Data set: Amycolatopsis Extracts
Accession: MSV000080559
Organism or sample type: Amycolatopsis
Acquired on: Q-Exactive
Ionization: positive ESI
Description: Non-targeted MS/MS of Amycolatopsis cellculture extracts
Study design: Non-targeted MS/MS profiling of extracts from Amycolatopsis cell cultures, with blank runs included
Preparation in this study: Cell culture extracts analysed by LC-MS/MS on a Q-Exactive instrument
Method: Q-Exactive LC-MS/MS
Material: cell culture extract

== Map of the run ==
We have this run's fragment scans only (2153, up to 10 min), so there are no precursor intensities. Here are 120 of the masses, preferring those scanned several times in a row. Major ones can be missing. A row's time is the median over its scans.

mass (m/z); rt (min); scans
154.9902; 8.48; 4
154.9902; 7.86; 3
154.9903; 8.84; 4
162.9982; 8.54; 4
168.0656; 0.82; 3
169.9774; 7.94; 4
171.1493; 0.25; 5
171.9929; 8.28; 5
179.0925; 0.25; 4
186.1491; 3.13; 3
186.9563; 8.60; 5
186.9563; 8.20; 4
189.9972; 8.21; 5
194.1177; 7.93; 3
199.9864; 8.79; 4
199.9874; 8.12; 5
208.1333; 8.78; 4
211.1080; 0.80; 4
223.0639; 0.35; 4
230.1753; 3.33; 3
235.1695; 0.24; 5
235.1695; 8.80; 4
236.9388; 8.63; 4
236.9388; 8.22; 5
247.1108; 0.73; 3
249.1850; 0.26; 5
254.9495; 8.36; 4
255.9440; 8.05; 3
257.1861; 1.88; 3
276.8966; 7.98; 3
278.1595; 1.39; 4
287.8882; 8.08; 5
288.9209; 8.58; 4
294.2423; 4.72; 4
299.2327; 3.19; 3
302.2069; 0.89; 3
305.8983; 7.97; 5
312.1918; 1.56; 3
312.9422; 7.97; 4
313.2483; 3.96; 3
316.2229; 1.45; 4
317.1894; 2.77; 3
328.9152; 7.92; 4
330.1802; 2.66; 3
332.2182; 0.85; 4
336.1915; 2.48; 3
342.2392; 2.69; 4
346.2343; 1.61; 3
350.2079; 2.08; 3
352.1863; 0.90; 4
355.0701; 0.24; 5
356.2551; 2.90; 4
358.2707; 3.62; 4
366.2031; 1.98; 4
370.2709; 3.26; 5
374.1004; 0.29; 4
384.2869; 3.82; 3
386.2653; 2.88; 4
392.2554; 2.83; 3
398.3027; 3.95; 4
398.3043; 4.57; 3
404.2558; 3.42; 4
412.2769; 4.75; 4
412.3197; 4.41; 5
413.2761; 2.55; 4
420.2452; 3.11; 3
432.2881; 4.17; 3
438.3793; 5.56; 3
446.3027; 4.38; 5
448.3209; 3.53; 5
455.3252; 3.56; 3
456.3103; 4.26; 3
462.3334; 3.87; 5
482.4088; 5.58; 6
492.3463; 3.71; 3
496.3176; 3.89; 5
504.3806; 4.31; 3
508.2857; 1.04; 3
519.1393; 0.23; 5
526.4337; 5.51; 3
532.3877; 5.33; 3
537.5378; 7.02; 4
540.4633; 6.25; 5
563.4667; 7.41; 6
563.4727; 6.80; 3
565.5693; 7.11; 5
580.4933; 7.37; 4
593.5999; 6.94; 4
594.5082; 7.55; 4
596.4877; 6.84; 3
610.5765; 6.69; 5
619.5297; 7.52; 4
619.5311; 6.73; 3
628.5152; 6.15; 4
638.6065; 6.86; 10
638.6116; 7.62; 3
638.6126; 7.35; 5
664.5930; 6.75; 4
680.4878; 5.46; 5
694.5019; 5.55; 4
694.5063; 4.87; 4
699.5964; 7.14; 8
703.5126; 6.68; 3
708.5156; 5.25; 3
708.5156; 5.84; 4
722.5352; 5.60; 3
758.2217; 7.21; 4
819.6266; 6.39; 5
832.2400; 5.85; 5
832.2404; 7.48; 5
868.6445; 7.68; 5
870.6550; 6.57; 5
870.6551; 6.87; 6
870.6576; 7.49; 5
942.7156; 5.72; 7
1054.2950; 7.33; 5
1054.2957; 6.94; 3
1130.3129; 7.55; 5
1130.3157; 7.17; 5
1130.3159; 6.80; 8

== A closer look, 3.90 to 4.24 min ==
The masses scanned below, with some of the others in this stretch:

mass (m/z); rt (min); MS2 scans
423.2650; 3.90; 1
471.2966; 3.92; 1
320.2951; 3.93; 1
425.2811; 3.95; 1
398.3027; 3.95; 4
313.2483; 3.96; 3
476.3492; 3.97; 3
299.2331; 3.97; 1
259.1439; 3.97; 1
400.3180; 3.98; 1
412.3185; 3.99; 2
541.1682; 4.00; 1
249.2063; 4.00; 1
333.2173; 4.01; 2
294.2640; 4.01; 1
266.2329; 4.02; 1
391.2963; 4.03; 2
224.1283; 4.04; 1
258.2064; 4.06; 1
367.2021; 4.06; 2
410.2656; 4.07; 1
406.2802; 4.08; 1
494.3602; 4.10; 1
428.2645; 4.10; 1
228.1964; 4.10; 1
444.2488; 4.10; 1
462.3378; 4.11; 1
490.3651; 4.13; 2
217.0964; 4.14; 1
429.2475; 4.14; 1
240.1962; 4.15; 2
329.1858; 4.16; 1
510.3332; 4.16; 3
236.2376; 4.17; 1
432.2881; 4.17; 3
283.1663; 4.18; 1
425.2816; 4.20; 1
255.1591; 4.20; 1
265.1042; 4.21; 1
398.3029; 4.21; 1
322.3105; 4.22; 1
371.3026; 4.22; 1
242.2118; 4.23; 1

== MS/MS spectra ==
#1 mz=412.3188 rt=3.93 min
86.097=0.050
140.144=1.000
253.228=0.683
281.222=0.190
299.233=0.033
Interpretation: Composition C22H42N3O4+; not identified further. Likely class: Carboxylic acids and derivatives.
Assigned peaks:
86.097 = C5H12N+
140.144 = C9H18N+
253.228 = C15H29N2O+
281.222 = C16H29N2O2+

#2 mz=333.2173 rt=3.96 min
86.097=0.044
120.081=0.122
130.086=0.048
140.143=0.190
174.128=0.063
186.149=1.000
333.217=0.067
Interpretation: Formula C19H28N2O3 ([M+H]+), rings plus double bonds: 7. No structure assigned.
Assigned peaks:
86.097 = C5H12N+
120.081 = C8H10N+
130.086 = C6H12NO2+
140.143 = C9H18N+
174.128 = C12H16N+
186.149 = C10H20NO2+
333.217 = C19H29N2O3+ precursor

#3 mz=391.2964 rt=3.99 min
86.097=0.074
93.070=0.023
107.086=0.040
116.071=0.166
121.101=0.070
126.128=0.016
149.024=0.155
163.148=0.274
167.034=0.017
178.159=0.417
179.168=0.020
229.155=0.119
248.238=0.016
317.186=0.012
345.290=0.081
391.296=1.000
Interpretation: Ion formula probably C23H39N2O3+.
Assigned peaks:
86.097 = C5H12N+
93.070 = C7H9+
107.086 = C8H11+
116.071 = C5H10NO2+
121.101 = C9H13+
149.024 = C8H5O3+
163.148 = C12H19+
178.159 = C12H20N+
229.155 = C11H21N2O3+
345.290 = C22H37N2O+ (loss of CH2O2)
391.296 = C23H39N2O3+ precursor

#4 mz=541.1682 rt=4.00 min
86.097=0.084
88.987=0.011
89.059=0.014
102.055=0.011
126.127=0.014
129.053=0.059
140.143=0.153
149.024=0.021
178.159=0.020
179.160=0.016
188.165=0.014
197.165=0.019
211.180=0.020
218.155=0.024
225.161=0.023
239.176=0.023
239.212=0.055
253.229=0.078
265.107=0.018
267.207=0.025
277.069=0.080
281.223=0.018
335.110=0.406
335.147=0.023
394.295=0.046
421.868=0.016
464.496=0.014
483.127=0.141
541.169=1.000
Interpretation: Candidate ion formulas, none certain: C15H35N4O13P2+ 0.10. By mass alone: 140.143 C9H18N+, 86.097 C5H12N+. Often a marker: 86.097 (leucine or isoleucine immonium); isomers are possible.

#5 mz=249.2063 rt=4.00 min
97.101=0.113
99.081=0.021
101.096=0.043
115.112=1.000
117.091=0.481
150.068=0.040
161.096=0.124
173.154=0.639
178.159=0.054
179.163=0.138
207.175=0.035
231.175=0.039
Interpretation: C13H29O4+; most likely C13H28O4 as [M+H]+. No structure assigned. Likely class: Organooxygen compounds.
Assigned peaks:
97.101 = C7H13+
101.096 = C6H13O+
115.112 = C7H15O+
117.091 = C6H13O2+
173.154 = C10H21O2+ (loss of C3H8O2)

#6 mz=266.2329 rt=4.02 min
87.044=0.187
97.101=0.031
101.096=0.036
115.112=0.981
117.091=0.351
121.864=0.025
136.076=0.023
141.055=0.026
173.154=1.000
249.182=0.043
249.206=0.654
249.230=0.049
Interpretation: Appears at about the same time as scan 5, and the two masses fit one molecule, C13H28O4, as [M+H]+ there and [M+NH4]+ here. Likely Tri(propylene glycol) butyl ether, CCCCOCC(C)OCC(C)OCC(C)O (C13H28O4, [M+NH4]+).
Ranked candidates for C13H28O4 [M+NH4]+:
Tri(propylene glycol) butyl ether, CCCCOCC(C)OCC(C)OCC(C)O 70%
3-[3-(3-butoxypropoxy)propoxy]propan-1-ol, CCCCOCCCOCCCOCCCO 8%
something else 22%
Assigned peaks:
87.044 = C4H7O2+
115.112 = C7H15O+
117.091 = C6H13O2+
173.154 = C10H21O2+
249.206 = C13H29O4+ (loss of NH3)

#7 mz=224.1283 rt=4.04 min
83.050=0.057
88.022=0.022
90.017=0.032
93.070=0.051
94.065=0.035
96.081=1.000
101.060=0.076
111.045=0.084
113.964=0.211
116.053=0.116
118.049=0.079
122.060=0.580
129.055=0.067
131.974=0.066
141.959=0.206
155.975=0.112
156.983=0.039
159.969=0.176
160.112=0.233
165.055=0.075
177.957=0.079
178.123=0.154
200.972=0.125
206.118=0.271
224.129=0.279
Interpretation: Composition C12H18NO3+; not identified further.
Assigned peaks:
83.050 = C5H7O+
93.070 = C7H9+
96.081 = C6H10N+
101.060 = C5H9O2+
111.045 = C6H7O2+
122.060 = C7H8NO+
129.055 = C6H9O3+ (loss of C6H9N)
160.112 = C11H14N+ (loss of CH2O2 + H2O)
165.055 = C9H9O3+ (loss of C3H9N)
178.123 = C11H16NO+ (loss of CH2O2)
206.118 = C12H16NO2+ (loss of H2O)
224.129 = C12H18NO3+ precursor

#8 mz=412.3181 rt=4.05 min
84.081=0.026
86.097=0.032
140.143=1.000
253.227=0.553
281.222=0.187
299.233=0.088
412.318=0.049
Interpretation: Composition C22H42N3O4+; not identified further. Likely class: Carboxylic acids and derivatives.
Assigned peaks:
140.143 = C9H18N+
253.227 = C15H29N2O+
281.222 = C16H29N2O2+
299.233 = C16H31N2O3+
412.318 = C22H42N3O4+ precursor

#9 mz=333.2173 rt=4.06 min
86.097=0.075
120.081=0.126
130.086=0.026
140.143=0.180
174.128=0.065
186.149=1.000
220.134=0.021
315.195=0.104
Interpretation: Candidate ion formulas, none certain: C19H29N2O3+ 0.88. If right, neutral C19H28N2O3, [M+H]+. Under C19H29N2O3+: fragments: 186.149 C10H20NO2+, 174.128 C12H16N+, 140.143 C9H18N+, 120.081 C8H10N+, 86.097 C5H12N+.

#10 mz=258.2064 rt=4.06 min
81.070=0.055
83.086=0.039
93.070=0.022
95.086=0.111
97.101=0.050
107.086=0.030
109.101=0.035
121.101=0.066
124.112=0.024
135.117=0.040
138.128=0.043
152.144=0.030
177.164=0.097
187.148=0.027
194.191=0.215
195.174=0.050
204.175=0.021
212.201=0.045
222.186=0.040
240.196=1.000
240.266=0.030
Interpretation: C14H28NO3+; most likely C14H27NO3 as [M+H]+. No structure assigned. Likely class: Fatty Acyls.
Ranked candidates for C14H27NO3 [M+H]+:
14-amino-14-oxotetradecanoic acid, NC(=O)CCCCCCCCCCCCC(=O)O (in silico) 12%
14-amino-7-oxotetradecanoic acid, NCCCCCCCC(=O)CCCCCC(=O)O 6%
something else 82%
Assigned peaks:
81.070 = C6H9+
95.086 = C7H11+
97.101 = C7H13+
121.101 = C9H13+
135.117 = C10H15+
138.128 = C9H16N+
177.164 = C13H21+
194.191 = C13H24N+ (loss of CH2O2 + H2O)
195.174 = C13H23O+ (loss of CH5NO2)
212.201 = C13H26NO+ (loss of CH2O2)
222.186 = C14H24NO+ (loss of 2 H2O)
240.196 = C14H26NO2+ (loss of H2O)

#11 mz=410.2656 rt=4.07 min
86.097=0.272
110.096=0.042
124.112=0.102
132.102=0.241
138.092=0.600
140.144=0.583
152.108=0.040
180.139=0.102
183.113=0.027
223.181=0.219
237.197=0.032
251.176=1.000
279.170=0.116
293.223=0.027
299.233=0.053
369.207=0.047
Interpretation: Ion formula probably C21H36N3O5+.
Assigned peaks:
86.097 = C5H12N+
110.096 = C7H12N+
124.112 = C8H14N+
132.102 = C6H14NO2+
138.092 = C8H12NO+
140.144 = C9H18N+
180.139 = C11H18NO+
223.181 = C13H23N2O+
251.176 = C14H23N2O2+
279.170 = C15H23N2O3+
299.233 = C16H31N2O3+

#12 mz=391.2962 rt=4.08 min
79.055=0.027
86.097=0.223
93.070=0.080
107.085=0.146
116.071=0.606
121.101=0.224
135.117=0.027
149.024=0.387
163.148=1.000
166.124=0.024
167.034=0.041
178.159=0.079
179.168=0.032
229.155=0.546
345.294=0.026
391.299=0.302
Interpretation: Ion formula probably C23H39N2O3+.
Assigned peaks:
86.097 = C5H12N+
93.070 = C7H9+
107.085 = C8H11+
116.071 = C5H10NO2+
121.101 = C9H13+
149.024 = C8H5O3+
163.148 = C12H19+
178.159 = C12H20N+
229.155 = C11H21N2O3+
391.299 = C23H39N2O3+ precursor

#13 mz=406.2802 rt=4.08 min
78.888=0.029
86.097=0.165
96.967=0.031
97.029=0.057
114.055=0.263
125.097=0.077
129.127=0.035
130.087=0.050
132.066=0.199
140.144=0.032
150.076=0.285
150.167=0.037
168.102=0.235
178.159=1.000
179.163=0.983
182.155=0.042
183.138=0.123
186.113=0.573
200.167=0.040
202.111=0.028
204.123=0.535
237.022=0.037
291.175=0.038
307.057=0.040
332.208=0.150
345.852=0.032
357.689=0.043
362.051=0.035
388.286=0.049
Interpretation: Likely CC(C)(C)OC(=O)CCOCCN(CCO)CCOCCC(=O)OC(C)(C)C (C20H39NO7, [M+H]+). Likely class: Carboxylic acids and derivatives.
Ranked candidates for C20H39NO7 [M+H]+:
CC(C)(C)OC(=O)CCOCCN(CCO)CCOCCC(=O)OC(C)(C)C 71%
something else 29%
Assigned peaks:
86.097 = C5H12N+
97.029 = C5H5O2+
114.055 = C5H8NO2+
125.097 = C8H13O+
130.087 = C6H12NO2+
132.066 = C5H10NO3+
150.076 = C5H12NO4+
168.102 = C9H14NO2+
178.159 = C12H20N+
183.138 = C11H19O2+
186.113 = C9H16NO3+
204.123 = C9H18NO4+
332.208 = C16H30NO6+ (loss of C4H10O)

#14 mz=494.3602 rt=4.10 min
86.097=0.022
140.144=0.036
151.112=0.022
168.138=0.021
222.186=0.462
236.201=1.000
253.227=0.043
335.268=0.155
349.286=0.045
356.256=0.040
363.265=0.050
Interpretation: Candidate ion formulas, none certain: C25H53NO6P+ 0.48.

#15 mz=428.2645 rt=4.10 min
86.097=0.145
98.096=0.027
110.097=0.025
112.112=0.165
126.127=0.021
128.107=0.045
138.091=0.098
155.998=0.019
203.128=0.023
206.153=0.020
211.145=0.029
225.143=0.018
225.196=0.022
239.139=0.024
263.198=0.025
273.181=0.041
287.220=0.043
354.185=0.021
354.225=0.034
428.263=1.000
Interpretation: [M+Na]+ of C20H39NO7; best candidate, uncertain: CC(C)(C)OC(=O)CCOCCN(CCO)CCOCCC(=O)OC(C)(C)C. Another ion of the same compound would help confirm this.
Assigned peaks:
86.097 = C5H12N+
98.096 = C6H12N+
110.097 = C7H12N+
112.112 = C7H14N+
126.127 = C8H16N+
128.107 = C7H14NO+
138.091 = C8H12NO+
203.128 = C10H19O4+
206.153 = C11H21NNaO+
263.198 = C15H28NaO2+
354.225 = C17H33NNaO5+ (loss of C3H6O2)
428.263 = C20H39NNaO7+ precursor

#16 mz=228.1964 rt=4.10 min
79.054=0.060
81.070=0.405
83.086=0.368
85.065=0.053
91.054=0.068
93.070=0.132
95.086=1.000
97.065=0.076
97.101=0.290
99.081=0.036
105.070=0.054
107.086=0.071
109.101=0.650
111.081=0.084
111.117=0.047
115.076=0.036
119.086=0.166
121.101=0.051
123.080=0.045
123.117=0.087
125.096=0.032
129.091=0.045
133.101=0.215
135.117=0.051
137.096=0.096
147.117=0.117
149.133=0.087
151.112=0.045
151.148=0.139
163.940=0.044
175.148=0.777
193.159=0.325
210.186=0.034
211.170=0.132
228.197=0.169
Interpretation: Composition C13H26NO2+; not identified further. Likely class: Fatty Acyls.
Assigned peaks:
79.054 = C6H7+
81.070 = C6H9+
83.086 = C6H11+
85.065 = C5H9O+
91.054 = C7H7+
93.070 = C7H9+
95.086 = C7H11+
97.065 = C6H9O+
97.101 = C7H13+
105.070 = C8H9+
107.086 = C8H11+
109.101 = C8H13+
111.081 = C7H11O+
111.117 = C8H15+
119.086 = C9H11+
121.101 = C9H13+
123.080 = C8H11O+
123.117 = C9H15+
129.091 = C7H13O2+ (loss of C6H13N)
133.101 = C10H13+
135.117 = C10H15+
147.117 = C11H15+
149.133 = C11H17+
151.112 = C10H15O+
151.148 = C11H19+ (loss of C2H7NO2)
175.148 = C13H19+ (loss of 2 H2O + NH3)
193.159 = C13H21O+ (loss of H2O + NH3)
211.170 = C13H23O2+ (loss of NH3)
228.197 = C13H26NO2+ precursor

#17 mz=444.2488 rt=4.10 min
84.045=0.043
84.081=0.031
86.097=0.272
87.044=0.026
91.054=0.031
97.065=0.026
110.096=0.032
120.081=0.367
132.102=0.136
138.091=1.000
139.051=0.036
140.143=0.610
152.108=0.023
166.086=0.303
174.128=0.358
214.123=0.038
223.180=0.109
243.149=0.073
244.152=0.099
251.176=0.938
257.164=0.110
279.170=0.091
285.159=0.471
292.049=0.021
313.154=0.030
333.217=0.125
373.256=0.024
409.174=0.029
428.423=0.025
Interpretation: Candidate ion formulas, none certain: C24H34N3O5+ 0.45. By mass alone: 174.128 C12H16N+, 140.143 C9H18N+, 120.081 C8H10N+, 86.097 C5H12N+. Often a marker: 120.081 (phenylalanine immonium), 86.097 (leucine or isoleucine immonium); isomers are possible.

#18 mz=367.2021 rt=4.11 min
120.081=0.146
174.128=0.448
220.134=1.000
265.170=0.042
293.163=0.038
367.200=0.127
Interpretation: Ion C22H27N2O3+; neutral C22H26N2O3, RDBE 11; structure open.
Assigned peaks:
120.081 = C8H10N+
174.128 = C12H16N+
220.134 = C13H18NO2+
265.170 = C18H21N2+
367.200 = C22H27N2O3+ precursor

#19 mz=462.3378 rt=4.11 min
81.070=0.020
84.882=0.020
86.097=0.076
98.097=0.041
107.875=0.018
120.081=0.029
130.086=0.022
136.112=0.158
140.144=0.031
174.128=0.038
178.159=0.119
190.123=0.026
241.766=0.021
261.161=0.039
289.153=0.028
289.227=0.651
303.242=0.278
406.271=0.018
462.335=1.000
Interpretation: By mass alone: 174.128 C12H16N+, 136.112 C9H14N+, 98.097 C6H12N+, 86.097 C5H12N+.

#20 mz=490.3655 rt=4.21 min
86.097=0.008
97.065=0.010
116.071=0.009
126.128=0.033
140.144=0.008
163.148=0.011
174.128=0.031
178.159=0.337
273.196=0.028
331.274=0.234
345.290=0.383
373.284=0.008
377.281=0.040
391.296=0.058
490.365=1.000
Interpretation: Candidate ion formulas, none certain: C28H48N3O4+ 0.11. By mass alone: 174.128 C12H16N+, 126.128 C8H16N+.

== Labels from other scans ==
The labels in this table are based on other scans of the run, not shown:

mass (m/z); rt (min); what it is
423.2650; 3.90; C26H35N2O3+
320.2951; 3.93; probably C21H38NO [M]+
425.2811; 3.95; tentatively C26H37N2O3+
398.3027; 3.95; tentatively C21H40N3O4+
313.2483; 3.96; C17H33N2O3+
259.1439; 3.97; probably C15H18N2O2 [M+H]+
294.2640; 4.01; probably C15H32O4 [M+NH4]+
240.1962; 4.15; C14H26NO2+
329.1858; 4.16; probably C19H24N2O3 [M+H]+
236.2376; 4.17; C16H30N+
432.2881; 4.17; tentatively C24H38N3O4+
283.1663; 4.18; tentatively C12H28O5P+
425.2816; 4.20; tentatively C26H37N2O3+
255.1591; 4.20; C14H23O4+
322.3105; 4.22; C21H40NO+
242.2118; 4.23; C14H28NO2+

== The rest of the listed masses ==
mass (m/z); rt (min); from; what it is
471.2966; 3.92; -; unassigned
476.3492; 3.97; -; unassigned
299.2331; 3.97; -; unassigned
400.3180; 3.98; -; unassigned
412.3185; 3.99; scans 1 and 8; C22H42N3O4+
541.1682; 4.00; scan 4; unassigned
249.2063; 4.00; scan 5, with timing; probably [M+H]+ of the molecule that gives 266.2329 (likely Tri(propylene glycol) butyl ether), usually a lab contaminant
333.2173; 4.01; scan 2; probably C19H28N2O3 [M+H]+
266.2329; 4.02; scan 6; likely Tri(propylene glycol) butyl ether, C13H28O4 [M+NH4]+, usually a lab contaminant
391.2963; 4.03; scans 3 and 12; tentatively C23H39N2O3+
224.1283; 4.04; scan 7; C12H18NO3+
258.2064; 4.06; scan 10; probably C14H27NO3 [M+H]+
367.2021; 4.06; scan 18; C22H27N2O3+
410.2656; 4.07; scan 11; tentatively C21H36N3O5+
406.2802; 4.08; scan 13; likely CC(C)(C)OC(=O)CCOCCN(CCO)CCOCCC(=O)OC(C)(C)C, C20H39NO7 [M+H]+
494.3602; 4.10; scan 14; unassigned
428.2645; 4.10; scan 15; tentatively CC(C)(C)OC(=O)CCOCCN(CCO)CCOCCC(=O)OC(C)(C)C, C20H39NO7 [M+Na]+
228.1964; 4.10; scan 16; C13H26NO2+
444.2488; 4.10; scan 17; unassigned
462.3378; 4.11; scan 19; unassigned
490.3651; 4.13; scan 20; unassigned
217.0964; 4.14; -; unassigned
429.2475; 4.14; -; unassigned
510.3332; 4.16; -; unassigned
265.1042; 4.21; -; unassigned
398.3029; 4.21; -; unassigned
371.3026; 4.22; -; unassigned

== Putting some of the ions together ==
- At 4.02 min, 2 masses probably come from one molecule, likely Tri(propylene glycol) butyl ether (C13H28O4), usually a lab contaminant: 266.2329 [M+NH4]+ and 249.2063 [M+H]+.